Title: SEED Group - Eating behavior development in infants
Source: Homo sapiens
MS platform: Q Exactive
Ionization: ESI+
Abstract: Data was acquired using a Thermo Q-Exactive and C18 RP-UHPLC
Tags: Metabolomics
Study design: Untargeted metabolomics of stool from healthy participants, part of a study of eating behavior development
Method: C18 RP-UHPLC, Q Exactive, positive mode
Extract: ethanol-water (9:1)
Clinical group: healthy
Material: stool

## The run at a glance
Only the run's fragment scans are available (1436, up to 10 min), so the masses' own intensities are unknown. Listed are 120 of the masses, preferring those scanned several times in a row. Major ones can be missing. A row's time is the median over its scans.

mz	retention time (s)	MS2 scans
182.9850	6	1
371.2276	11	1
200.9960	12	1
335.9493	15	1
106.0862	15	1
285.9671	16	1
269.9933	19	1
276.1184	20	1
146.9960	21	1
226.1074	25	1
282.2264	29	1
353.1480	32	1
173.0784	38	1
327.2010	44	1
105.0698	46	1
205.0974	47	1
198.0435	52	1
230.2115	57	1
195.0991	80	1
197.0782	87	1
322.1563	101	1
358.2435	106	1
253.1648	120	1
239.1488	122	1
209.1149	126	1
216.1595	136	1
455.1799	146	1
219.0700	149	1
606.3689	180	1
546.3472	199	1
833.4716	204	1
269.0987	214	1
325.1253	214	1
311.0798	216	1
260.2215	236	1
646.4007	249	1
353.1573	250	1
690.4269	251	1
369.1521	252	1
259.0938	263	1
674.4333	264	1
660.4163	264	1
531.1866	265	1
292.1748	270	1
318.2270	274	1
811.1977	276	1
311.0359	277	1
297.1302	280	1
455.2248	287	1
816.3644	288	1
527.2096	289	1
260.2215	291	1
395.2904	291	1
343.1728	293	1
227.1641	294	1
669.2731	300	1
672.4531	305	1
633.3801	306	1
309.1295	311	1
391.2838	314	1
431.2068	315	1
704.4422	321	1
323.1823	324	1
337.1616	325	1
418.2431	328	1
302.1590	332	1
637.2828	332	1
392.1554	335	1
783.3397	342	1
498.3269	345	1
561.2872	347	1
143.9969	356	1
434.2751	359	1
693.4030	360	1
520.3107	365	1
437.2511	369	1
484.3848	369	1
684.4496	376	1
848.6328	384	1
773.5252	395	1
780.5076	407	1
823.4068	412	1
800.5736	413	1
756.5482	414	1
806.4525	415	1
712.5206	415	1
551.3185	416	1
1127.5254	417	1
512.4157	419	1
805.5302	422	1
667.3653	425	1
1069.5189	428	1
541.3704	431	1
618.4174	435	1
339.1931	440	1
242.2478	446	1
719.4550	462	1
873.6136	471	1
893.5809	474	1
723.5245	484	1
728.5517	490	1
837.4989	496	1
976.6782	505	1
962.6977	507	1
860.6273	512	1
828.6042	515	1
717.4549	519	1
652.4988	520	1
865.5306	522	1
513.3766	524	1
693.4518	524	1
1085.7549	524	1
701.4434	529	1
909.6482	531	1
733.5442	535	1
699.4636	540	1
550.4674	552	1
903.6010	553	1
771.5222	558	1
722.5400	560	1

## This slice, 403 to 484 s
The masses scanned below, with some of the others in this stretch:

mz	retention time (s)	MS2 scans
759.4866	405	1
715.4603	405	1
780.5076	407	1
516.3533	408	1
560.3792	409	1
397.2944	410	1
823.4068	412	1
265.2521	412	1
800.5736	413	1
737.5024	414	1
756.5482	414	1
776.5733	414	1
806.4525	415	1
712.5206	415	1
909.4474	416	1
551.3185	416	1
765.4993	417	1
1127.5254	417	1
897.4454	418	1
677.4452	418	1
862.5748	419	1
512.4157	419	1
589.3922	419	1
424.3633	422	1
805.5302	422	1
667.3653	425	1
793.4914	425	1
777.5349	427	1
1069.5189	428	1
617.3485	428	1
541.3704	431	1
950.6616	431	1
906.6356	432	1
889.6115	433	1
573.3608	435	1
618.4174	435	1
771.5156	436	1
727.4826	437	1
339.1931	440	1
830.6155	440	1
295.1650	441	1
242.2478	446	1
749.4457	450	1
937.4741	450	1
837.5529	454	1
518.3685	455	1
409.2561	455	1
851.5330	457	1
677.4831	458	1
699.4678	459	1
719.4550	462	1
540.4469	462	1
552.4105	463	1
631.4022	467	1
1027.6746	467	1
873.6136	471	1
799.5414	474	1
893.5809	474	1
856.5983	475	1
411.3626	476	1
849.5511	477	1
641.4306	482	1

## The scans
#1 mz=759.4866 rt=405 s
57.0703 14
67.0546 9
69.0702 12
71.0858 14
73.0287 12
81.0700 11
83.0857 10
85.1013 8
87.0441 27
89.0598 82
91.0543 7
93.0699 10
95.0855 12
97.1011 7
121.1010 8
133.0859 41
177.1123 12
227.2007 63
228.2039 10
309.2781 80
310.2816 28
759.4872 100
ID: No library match. Candidate ion formulas, none certain: C40H71O13+ 0.22. Small ions: 121.1010 C9H13+, 97.1011 C7H13+, 95.0855 C7H11+, 93.0699 C7H9+, 91.0543 C7H7+, 89.0598 C4H9O2+, 87.0441 C4H7O2+, 85.1013 C6H13+, 83.0857 C6H11+, 81.0700 C6H9+, 73.0287 C3H5O2+, 71.0858 C5H11+, 69.0702 C5H9+, 67.0546 C5H7+, 57.0703 C4H9+.

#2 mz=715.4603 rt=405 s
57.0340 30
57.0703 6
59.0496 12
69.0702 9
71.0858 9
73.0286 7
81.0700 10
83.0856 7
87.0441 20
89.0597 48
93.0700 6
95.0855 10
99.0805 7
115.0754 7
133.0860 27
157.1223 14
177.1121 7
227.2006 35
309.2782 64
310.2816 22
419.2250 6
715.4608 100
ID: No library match. Candidate ion formulas, none certain: C36H68NaO12+ 0.17; C38H67O12+ 0.10. Small ions: 157.1223 C9H17O2+, 115.0754 C6H11O2+, 99.0805 C6H11O+, 95.0855 C7H11+, 93.0700 C7H9+, 89.0597 C4H9O2+, 87.0441 C4H7O2+, 83.0856 C6H11+, 81.0700 C6H9+, 73.0286 C3H5O2+, 71.0858 C5H11+, 69.0702 C5H9+, 59.0496 C3H7O+, 57.0703 C4H9+, 57.0340 C3H5O+.

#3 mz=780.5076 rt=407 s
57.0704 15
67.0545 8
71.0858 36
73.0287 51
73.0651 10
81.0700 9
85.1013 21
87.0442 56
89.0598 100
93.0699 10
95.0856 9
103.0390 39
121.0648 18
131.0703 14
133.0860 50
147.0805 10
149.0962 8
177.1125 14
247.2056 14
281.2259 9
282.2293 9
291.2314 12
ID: [M+NH4]+ of C39H70O14; a weak lead is CCCCCCCCCc1ccc(OCCOCCOCCOCCOCCOCCOCCOCCOCCOCCOCCOCC(=O)O)cc1 or something close to it. Confidence 0.52.
Possible structures for C39H70O14 [M+NH4]+ (probability): CCCCCCCCCc1ccc(OCCOCCOCCOCCOCCOCCOCCOCCOCCOCCOCCOCC(=O)O)cc1, p=0.43 | CCC(C)CCC(CC)c1ccc(OCCOCCOCCOCCOCCOCCOCCOCCOCCOCCOCCOCC(=O)O)cc1, p=0.06 | none of these, p=0.51
Peak formulas, by exact mass: 57.0704: C4H9+ | 67.0545: C5H7+ | 71.0858: C5H11+ | 73.0287: C3H5O2+ | 73.0651: C4H9O+ | 81.0700: C6H9+ | 85.1013: C6H13+ | 87.0442: C4H7O2+ | 89.0598: C4H9O2+ | 93.0699: C7H9+ | 95.0856: C7H11+ | 103.0390: C4H7O3+ | 121.0648: C8H9O+ | 131.0703: C6H11O3+ | 147.0805: C10H11O+ | 149.0962: C10H13O+ | 177.1125: C8H17O4+ | 247.2056: C17H27O+ | 281.2259: C21H29+ | 291.2314: C19H31O2+

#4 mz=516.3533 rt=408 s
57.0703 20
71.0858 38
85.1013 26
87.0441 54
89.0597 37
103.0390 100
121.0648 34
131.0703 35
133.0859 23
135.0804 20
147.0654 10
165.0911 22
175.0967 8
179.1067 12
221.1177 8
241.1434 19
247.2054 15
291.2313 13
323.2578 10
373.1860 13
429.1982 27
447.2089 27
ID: [M+NH4]+ of C27H46O8; a weak lead is CCCCCCCCCc1ccc(OCCOCCOCCOCCOCCOCC(=O)O)cc1 or something close to it. Confidence 0.51.
Possible structures for C27H46O8 [M+NH4]+ (probability): CCCCCCCCCc1ccc(OCCOCCOCCOCCOCCOCC(=O)O)cc1, p=0.34 | CCCCCCC(C)(C)c1ccc(OCCOCCOCCOCCOCCOCC(=O)O)cc1 (in silico), p=0.03 | none of these, p=0.63
Peak formulas, by exact mass: 57.0703: C4H9+ | 71.0858: C5H11+ | 85.1013: C6H13+ | 87.0441: C4H7O2+ | 103.0390: C4H7O3+ | 121.0648: C8H9O+ | 131.0703: C6H11O3+ | 135.0804: C9H11O+ | 147.0654: C6H11O4+ | 165.0911: C10H13O2+ | 175.0967: C8H15O4+ | 179.1067: C11H15O2+ | 221.1177: C13H17O3+ | 241.1434: C13H21O4+ | 247.2054: C17H27O+ | 291.2313: C19H31O2+ | 323.2578: C20H35O3+ | 373.1860: C18H29O8+

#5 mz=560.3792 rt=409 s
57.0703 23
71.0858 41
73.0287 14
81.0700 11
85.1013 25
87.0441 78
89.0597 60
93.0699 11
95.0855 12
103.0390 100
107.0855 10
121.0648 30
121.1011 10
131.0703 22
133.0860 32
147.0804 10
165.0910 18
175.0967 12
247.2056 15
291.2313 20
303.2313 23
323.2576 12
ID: Best ion formula, uncertain: C29H54NO9+. The call may need more than this one scan. Confidence 0.53.
Possible structures for C29H50O9 [M+NH4]+ (probability): CCCCCCCCCc1ccc(OCCOCCOCCOCCOCCOCCOCC(=O)O)cc1, p=0.12 | CCC(C)CCC(CC)c1ccc(OCCOCCOCCOCCOCCOCCOCC(=O)O)cc1, p=0.04 | none of these, p=0.84
Peak formulas, by exact mass: 57.0703: C4H9+ | 71.0858: C5H11+ | 73.0287: C3H5O2+ | 81.0700: C6H9+ | 85.1013: C6H13+ | 87.0441: C4H7O2+ | 89.0597: C4H9O2+ | 93.0699: C7H9+ | 95.0855: C7H11+ | 103.0390: C4H7O3+ | 107.0855: C8H11+ | 121.0648: C8H9O+ | 121.1011: C9H13+ | 131.0703: C6H11O3+ | 147.0804: C10H11O+ | 165.0910: C10H13O2+ | 175.0967: C8H15O4+ | 247.2056: C17H27O+ | 291.2313: C19H31O2+ | 303.2313: C20H31O2+ | 323.2576: C20H35O3+

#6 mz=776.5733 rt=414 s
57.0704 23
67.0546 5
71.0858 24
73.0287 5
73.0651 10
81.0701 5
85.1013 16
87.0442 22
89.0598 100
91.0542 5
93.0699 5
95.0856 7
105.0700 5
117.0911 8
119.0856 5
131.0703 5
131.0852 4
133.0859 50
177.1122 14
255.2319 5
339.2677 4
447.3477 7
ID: Likely formula C38H78O14 ([M+NH4]+, ion C38H82NO14+). Confidence 0.90.
Possible structures for C38H78O14 [M+NH4]+ (probability): CCCCCCCCCCCCOCCOCCOCCOCCOCCOCCOCCOCCOCCOCCOCCOCCOCCO, p=0.47 | none of these, p=0.53
Peak formulas, by exact mass: 57.0704: C4H9+ | 67.0546: C5H7+ | 71.0858: C5H11+ | 73.0287: C3H5O2+ | 73.0651: C4H9O+ | 81.0701: C6H9+ | 85.1013: C6H13+ | 87.0442: C4H7O2+ | 89.0598: C4H9O2+ | 91.0542: C7H7+ | 93.0699: C7H9+ | 95.0856: C7H11+ | 105.0700: C8H9+ | 117.0911: C6H13O2+ | 119.0856: C9H11+ | 131.0703: C6H11O3+ | 131.0852: C10H11+ | 177.1122: C8H17O4+ | 255.2319: C16H31O2+

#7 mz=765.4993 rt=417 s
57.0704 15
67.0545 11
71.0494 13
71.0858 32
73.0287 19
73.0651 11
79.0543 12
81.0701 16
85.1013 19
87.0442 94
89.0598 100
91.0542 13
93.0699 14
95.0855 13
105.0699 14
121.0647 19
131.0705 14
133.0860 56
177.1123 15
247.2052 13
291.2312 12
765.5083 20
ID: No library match. Formula: undetermined. Small ions: 131.0705 C6H11O3+, 121.0647 C8H9O+, 105.0699 C8H9+, 95.0855 C7H11+, 93.0699 C7H9+, 91.0542 C7H7+, 89.0598 C4H9O2+, 87.0442 C4H7O2+, 85.1013 C6H13+, 81.0701 C6H9+, 79.0543 C6H7+, 73.0651 C4H9O+, 73.0287 C3H5O2+, 71.0858 C5H11+, 71.0494 C4H7O+, 67.0545 C5H7+, 57.0704 C4H9+.

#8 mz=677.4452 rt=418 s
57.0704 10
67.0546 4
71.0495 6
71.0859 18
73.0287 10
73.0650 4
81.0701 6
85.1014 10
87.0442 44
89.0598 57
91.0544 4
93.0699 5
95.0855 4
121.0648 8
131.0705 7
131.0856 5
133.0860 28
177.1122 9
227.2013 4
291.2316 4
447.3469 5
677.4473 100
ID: Best ion formula, uncertain: C33H66NaO12+. This ion alone may not settle the call. Confidence 0.53.
Peak formulas, by exact mass: 57.0704: C4H9+ | 67.0546: C5H7+ | 71.0495: C4H7O+ | 71.0859: C5H11+ | 73.0287: C3H5O2+ | 73.0650: C4H9O+ | 81.0701: C6H9+ | 85.1014: C6H13+ | 87.0442: C4H7O2+ | 89.0598: C4H9O2+ | 91.0544: C7H7+ | 93.0699: C7H9+ | 95.0855: C7H11+ | 121.0648: C8H9O+ | 131.0705: C6H11O3+ | 131.0856: C10H11+ | 177.1122: C8H17O4+ | 227.2013: C14H27O2+ | 291.2316: C19H31O2+ | 677.4473: C33H66NaO12+ (precursor)

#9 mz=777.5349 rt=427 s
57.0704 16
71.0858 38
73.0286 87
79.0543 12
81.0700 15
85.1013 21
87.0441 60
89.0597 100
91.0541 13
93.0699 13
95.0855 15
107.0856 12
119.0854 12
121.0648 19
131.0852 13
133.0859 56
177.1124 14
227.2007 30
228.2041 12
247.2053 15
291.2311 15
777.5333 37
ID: Best ion formula, uncertain: C39H78NaO13+. This ion alone may not settle the call. Confidence 0.70.
Peak formulas, by exact mass: 57.0704: C4H9+ | 71.0858: C5H11+ | 73.0286: C3H5O2+ | 79.0543: C6H7+ | 81.0700: C6H9+ | 85.1013: C6H13+ | 87.0441: C4H7O2+ | 89.0597: C4H9O2+ | 91.0541: C7H7+ | 93.0699: C7H9+ | 95.0855: C7H11+ | 107.0856: C8H11+ | 119.0854: C9H11+ | 121.0648: C8H9O+ | 131.0852: C10H11+ | 177.1124: C8H17O4+ | 227.2007: C14H27O2+ | 247.2053: C17H27O+ | 291.2311: C19H31O2+ | 777.5333: C39H78NaO13+ (precursor)

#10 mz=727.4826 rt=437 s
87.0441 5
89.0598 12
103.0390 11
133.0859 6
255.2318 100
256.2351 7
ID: Best ion formula, uncertain: C36H71O14+. Confidence 0.89.
Peak formulas, by exact mass: 87.0441: C4H7O2+ | 89.0598: C4H9O2+ | 103.0390: C4H7O3+ | 255.2318: C16H31O2+

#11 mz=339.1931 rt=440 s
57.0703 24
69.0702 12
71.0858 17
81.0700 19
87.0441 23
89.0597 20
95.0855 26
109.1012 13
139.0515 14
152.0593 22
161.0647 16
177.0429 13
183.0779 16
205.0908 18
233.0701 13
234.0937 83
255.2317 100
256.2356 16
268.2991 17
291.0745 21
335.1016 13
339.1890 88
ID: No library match. Formula: undetermined. Small ions: 109.1012 C8H13+, 95.0855 C7H11+, 89.0597 C4H9O2+, 87.0441 C4H7O2+, 81.0700 C6H9+, 71.0858 C5H11+, 69.0702 C5H9+, 57.0703 C4H9+.

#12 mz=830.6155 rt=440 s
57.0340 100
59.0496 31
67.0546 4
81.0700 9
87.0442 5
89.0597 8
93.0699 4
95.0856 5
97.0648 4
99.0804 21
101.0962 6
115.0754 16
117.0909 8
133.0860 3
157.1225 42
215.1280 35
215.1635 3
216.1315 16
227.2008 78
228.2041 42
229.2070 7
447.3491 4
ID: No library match. Formula: undetermined. Small ions: 157.1225 C9H17O2+, 117.0909 C6H13O2+, 115.0754 C6H11O2+, 101.0962 C6H13O+, 99.0804 C6H11O+, 89.0597 C4H9O2+, 81.0700 C6H9+, 59.0496 C3H7O+, 57.0340 C3H5O+.

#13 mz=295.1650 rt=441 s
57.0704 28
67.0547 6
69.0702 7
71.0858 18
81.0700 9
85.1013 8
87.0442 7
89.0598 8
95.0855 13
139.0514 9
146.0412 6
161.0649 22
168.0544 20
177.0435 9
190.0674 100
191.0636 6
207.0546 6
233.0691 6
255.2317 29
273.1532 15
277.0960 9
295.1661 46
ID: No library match. Formula: undetermined. Small ions: 95.0855 C7H11+, 89.0598 C4H9O2+, 87.0442 C4H7O2+, 85.1013 C6H13+, 81.0700 C6H9+, 71.0858 C5H11+, 69.0702 C5H9+, 67.0547 C5H7+, 57.0704 C4H9+.

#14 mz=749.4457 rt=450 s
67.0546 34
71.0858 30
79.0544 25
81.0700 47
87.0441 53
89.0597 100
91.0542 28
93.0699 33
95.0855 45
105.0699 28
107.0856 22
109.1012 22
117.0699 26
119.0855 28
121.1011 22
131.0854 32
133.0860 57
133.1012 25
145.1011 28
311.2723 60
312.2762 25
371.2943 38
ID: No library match. Candidate ion formulas, none certain: C41H65O12+ 0.57. If right, neutral C41H64O12, [M+H]+. Assuming C41H65O12+: assigned product ions: 371.2943 C25H39O2+, 311.2723 C23H35+, 145.1011 C11H13+, 131.0854 C10H11+, 121.1011 C9H13+, 119.0855 C9H11+, 117.0699 C9H9+, 109.1012 C8H13+, 107.0856 C8H11+, 105.0699 C8H9+, 95.0855 C7H11+, 93.0699 C7H9+, 91.0542 C7H7+, 87.0441 C4H7O2+, 81.0700 C6H9+, 79.0544 C6H7+, 71.0858 C5H11+, 67.0546 C5H7+.

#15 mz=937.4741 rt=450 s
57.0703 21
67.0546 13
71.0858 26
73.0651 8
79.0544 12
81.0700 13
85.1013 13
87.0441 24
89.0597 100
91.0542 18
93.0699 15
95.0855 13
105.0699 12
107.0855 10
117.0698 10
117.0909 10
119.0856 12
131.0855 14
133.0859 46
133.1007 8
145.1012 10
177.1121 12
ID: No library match. Formula: undetermined. Small ions: 145.1012 C11H13+, 131.0855 C10H11+, 119.0856 C9H11+, 117.0909 C6H13O2+, 117.0698 C9H9+, 107.0855 C8H11+, 105.0699 C8H9+, 95.0855 C7H11+, 93.0699 C7H9+, 91.0542 C7H7+, 89.0597 C4H9O2+, 87.0441 C4H7O2+, 85.1013 C6H13+, 81.0700 C6H9+, 79.0544 C6H7+, 73.0651 C4H9O+, 71.0858 C5H11+, 67.0546 C5H7+, 57.0703 C4H9+.

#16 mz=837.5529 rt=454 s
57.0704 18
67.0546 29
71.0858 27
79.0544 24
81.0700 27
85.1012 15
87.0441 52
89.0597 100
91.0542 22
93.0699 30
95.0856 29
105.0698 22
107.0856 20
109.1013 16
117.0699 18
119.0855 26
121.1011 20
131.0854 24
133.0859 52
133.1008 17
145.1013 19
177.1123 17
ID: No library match. Formula: undetermined. Small ions: 145.1013 C11H13+, 131.0854 C10H11+, 121.1011 C9H13+, 119.0855 C9H11+, 117.0699 C9H9+, 109.1013 C8H13+, 107.0856 C8H11+, 105.0698 C8H9+, 95.0856 C7H11+, 93.0699 C7H9+, 91.0542 C7H7+, 89.0597 C4H9O2+, 87.0441 C4H7O2+, 85.1012 C6H13+, 81.0700 C6H9+, 79.0544 C6H7+, 71.0858 C5H11+, 67.0546 C5H7+, 57.0704 C4H9+.

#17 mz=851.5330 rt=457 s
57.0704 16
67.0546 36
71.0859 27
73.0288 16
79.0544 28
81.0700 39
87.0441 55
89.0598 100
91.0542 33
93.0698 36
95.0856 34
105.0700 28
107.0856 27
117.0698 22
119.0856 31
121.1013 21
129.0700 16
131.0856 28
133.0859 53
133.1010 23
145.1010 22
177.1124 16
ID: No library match. Formula: undetermined. Small ions: 145.1010 C11H13+, 131.0856 C10H11+, 129.0700 C10H9+, 121.1013 C9H13+, 119.0856 C9H11+, 117.0698 C9H9+, 107.0856 C8H11+, 105.0700 C8H9+, 95.0856 C7H11+, 93.0698 C7H9+, 91.0542 C7H7+, 89.0598 C4H9O2+, 87.0441 C4H7O2+, 81.0700 C6H9+, 79.0544 C6H7+, 73.0288 C3H5O2+, 71.0859 C5H11+, 67.0546 C5H7+, 57.0704 C4H9+.

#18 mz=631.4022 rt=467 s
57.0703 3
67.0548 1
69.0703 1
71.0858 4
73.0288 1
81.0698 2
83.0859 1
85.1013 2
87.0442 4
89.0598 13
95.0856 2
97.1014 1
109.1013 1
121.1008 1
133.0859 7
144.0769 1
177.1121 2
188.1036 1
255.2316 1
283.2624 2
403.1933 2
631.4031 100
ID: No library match. Candidate ion formulas, none certain: C29H55N6O9+ 0.44. Small ions: 144.0769 C5H10N3O2+, 121.1008 C9H13+, 109.1013 C8H13+, 97.1014 C7H13+, 95.0856 C7H11+, 89.0598 C4H9O2+, 87.0442 C4H7O2+, 85.1013 C6H13+, 83.0859 C6H11+, 81.0698 C6H9+, 73.0288 C3H5O2+, 71.0858 C5H11+, 69.0703 C5H9+, 67.0548 C5H7+, 57.0703 C4H9+.

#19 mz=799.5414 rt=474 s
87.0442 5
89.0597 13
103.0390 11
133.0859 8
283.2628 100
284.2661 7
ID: [M+H]+ of C40H78O15; a weak lead is CCCCCCCCCCCCCCCC(=O)OCCOCCOCCOCCOCCOCCOCCOCCOCCOCCOCCOCC(=O)O or something close to it. Confidence 0.52.
Peak formulas, by exact mass: 87.0442: C4H7O2+ | 89.0597: C4H9O2+ | 103.0390: C4H7O3+ | 283.2628: C18H35O2+

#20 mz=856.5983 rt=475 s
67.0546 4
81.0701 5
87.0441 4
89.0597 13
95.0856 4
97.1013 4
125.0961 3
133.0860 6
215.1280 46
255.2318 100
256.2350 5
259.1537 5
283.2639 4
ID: Likely formula C43H82O15 ([M+NH4]+, ion C43H86NO15+). Confidence 0.87.
Possible structures for C43H82O15 [M+NH4]+ (probability): CCCCCCCCCCCCCC(=O)OCCOCCOCCOCCOCCOCCOCCOCCOCCOCCOC(=O)CCCCCCCC(=O)O (in silico), p=0.13 | none of these, p=0.87
Peak formulas, by exact mass: 81.0701: C6H9+ | 87.0441: C4H7O2+ | 89.0597: C4H9O2+ | 215.1280: C11H19O4+ | 255.2318: C16H31O2+ | 259.1537: C13H23O5+

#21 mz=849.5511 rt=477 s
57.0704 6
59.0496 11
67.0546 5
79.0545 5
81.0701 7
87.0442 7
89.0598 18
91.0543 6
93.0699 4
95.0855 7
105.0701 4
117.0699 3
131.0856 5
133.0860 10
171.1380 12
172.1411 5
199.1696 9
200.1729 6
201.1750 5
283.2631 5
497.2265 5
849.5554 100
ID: Likely formula C42H82O15 ([M+Na]+, ion C42H82NaO15+). This ion alone may not settle the call. Confidence 0.76.
Peak formulas, by exact mass: 57.0704: C4H9+ | 59.0496: C3H7O+ | 67.0546: C5H7+ | 79.0545: C6H7+ | 81.0701: C6H9+ | 87.0442: C4H7O2+ | 89.0598: C4H9O2+ | 91.0543: C7H7+ | 93.0699: C7H9+ | 95.0855: C7H11+ | 105.0701: C8H9+ | 117.0699: C9H9+ | 131.0856: C10H11+ | 171.1380: C10H19O2+ | 199.1696: C12H23O2+ | 283.2631: C18H35O2+ | 849.5554: C42H82NaO15+ (precursor)

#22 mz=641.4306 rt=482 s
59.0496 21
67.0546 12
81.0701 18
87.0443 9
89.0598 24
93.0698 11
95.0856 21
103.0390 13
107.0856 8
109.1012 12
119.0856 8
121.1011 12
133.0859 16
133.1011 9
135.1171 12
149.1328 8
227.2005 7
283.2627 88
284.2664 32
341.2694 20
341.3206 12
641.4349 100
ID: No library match. Formula: undetermined. Small ions: 149.1328 C11H17+, 135.1171 C10H15+, 121.1011 C9H13+, 119.0856 C9H11+, 109.1012 C8H13+, 107.0856 C8H11+, 103.0390 C4H7O3+, 95.0856 C7H11+, 93.0698 C7H9+, 89.0598 C4H9O2+, 87.0443 C4H7O2+, 81.0701 C6H9+, 67.0546 C5H7+, 59.0496 C3H7O+.

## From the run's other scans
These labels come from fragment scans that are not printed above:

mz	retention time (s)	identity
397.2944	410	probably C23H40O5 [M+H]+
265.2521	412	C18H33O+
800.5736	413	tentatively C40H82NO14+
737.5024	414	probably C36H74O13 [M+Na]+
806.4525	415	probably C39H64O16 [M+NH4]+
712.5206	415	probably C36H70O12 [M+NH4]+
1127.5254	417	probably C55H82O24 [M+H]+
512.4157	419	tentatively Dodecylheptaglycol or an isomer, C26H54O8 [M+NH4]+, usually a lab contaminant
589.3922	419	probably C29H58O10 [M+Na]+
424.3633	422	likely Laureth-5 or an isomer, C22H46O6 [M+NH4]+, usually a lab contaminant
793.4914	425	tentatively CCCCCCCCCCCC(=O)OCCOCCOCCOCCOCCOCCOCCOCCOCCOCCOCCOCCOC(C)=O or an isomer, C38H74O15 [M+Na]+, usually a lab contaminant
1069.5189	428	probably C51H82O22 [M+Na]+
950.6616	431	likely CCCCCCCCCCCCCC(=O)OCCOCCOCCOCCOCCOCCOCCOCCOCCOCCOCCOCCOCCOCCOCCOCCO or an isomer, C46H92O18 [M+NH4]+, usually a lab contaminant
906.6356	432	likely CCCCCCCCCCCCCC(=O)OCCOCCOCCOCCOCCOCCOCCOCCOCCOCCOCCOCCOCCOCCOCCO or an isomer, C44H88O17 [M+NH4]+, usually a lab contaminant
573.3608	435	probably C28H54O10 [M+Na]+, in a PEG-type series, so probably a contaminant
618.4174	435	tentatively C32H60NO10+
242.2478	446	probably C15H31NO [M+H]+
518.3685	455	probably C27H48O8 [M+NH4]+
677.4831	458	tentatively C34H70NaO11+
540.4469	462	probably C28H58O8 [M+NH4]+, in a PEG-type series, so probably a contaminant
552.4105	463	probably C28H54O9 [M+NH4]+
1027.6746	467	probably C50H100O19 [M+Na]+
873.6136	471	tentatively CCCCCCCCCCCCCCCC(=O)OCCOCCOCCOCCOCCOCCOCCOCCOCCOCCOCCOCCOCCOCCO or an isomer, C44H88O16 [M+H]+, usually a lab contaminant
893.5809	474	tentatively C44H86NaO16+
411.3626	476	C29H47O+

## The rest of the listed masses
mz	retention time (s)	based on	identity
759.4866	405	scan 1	unlabelled
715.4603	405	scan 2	unlabelled
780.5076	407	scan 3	tentatively CCCCCCCCCc1ccc(OCCOCCOCCOCCOCCOCCOCCOCCOCCOCCOCCOCC(=O)O)cc1 or an isomer, C39H70O14 [M+NH4]+, usually a lab contaminant
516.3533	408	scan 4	tentatively CCCCCCCCCc1ccc(OCCOCCOCCOCCOCCOCC(=O)O)cc1 or an isomer, C27H46O8 [M+NH4]+, usually a lab contaminant
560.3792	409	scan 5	tentatively C29H54NO9+
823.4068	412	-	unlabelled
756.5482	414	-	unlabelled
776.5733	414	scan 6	probably C38H78O14 [M+NH4]+, in a PEG-type series, so probably a contaminant
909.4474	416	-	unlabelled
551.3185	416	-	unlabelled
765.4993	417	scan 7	unlabelled
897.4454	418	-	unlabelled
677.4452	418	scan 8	tentatively C33H66NaO12+
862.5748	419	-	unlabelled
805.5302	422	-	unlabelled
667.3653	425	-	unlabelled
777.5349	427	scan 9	tentatively C39H78NaO13+
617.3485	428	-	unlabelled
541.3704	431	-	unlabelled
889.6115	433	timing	probably [M+H]+ of the molecule that gives 906.6356 (C44H88O17), usually a lab contaminant
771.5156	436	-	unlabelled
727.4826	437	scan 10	tentatively C36H71O14+
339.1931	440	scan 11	unlabelled
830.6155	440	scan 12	unlabelled
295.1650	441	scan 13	unlabelled
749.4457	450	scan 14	unlabelled
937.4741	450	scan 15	unlabelled
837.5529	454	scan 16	unlabelled
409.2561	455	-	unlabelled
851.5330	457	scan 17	unlabelled
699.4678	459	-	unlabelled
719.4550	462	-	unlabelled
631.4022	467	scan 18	unlabelled
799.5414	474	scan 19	tentatively CCCCCCCCCCCCCCCC(=O)OCCOCCOCCOCCOCCOCCOCCOCCOCCOCCOCCOCC(=O)O or an isomer, C40H78O15 [M+H]+, usually a lab contaminant
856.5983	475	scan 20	probably C43H82O15 [M+NH4]+
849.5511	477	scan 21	probably C42H82O15 [M+Na]+
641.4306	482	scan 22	unlabelled

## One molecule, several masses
- At 432 s, 2 masses probably come from one molecule, likely CCCCCCCCCCCCCC(=O)OCCOCCOCCOCCOCCOCCOCCOCCOCCOCCOCCOCCOCCOCCOCCO or an isomer (C44H88O17), usually a lab contaminant: 906.6356 [M+NH4]+ and 889.6115 [M+H]+.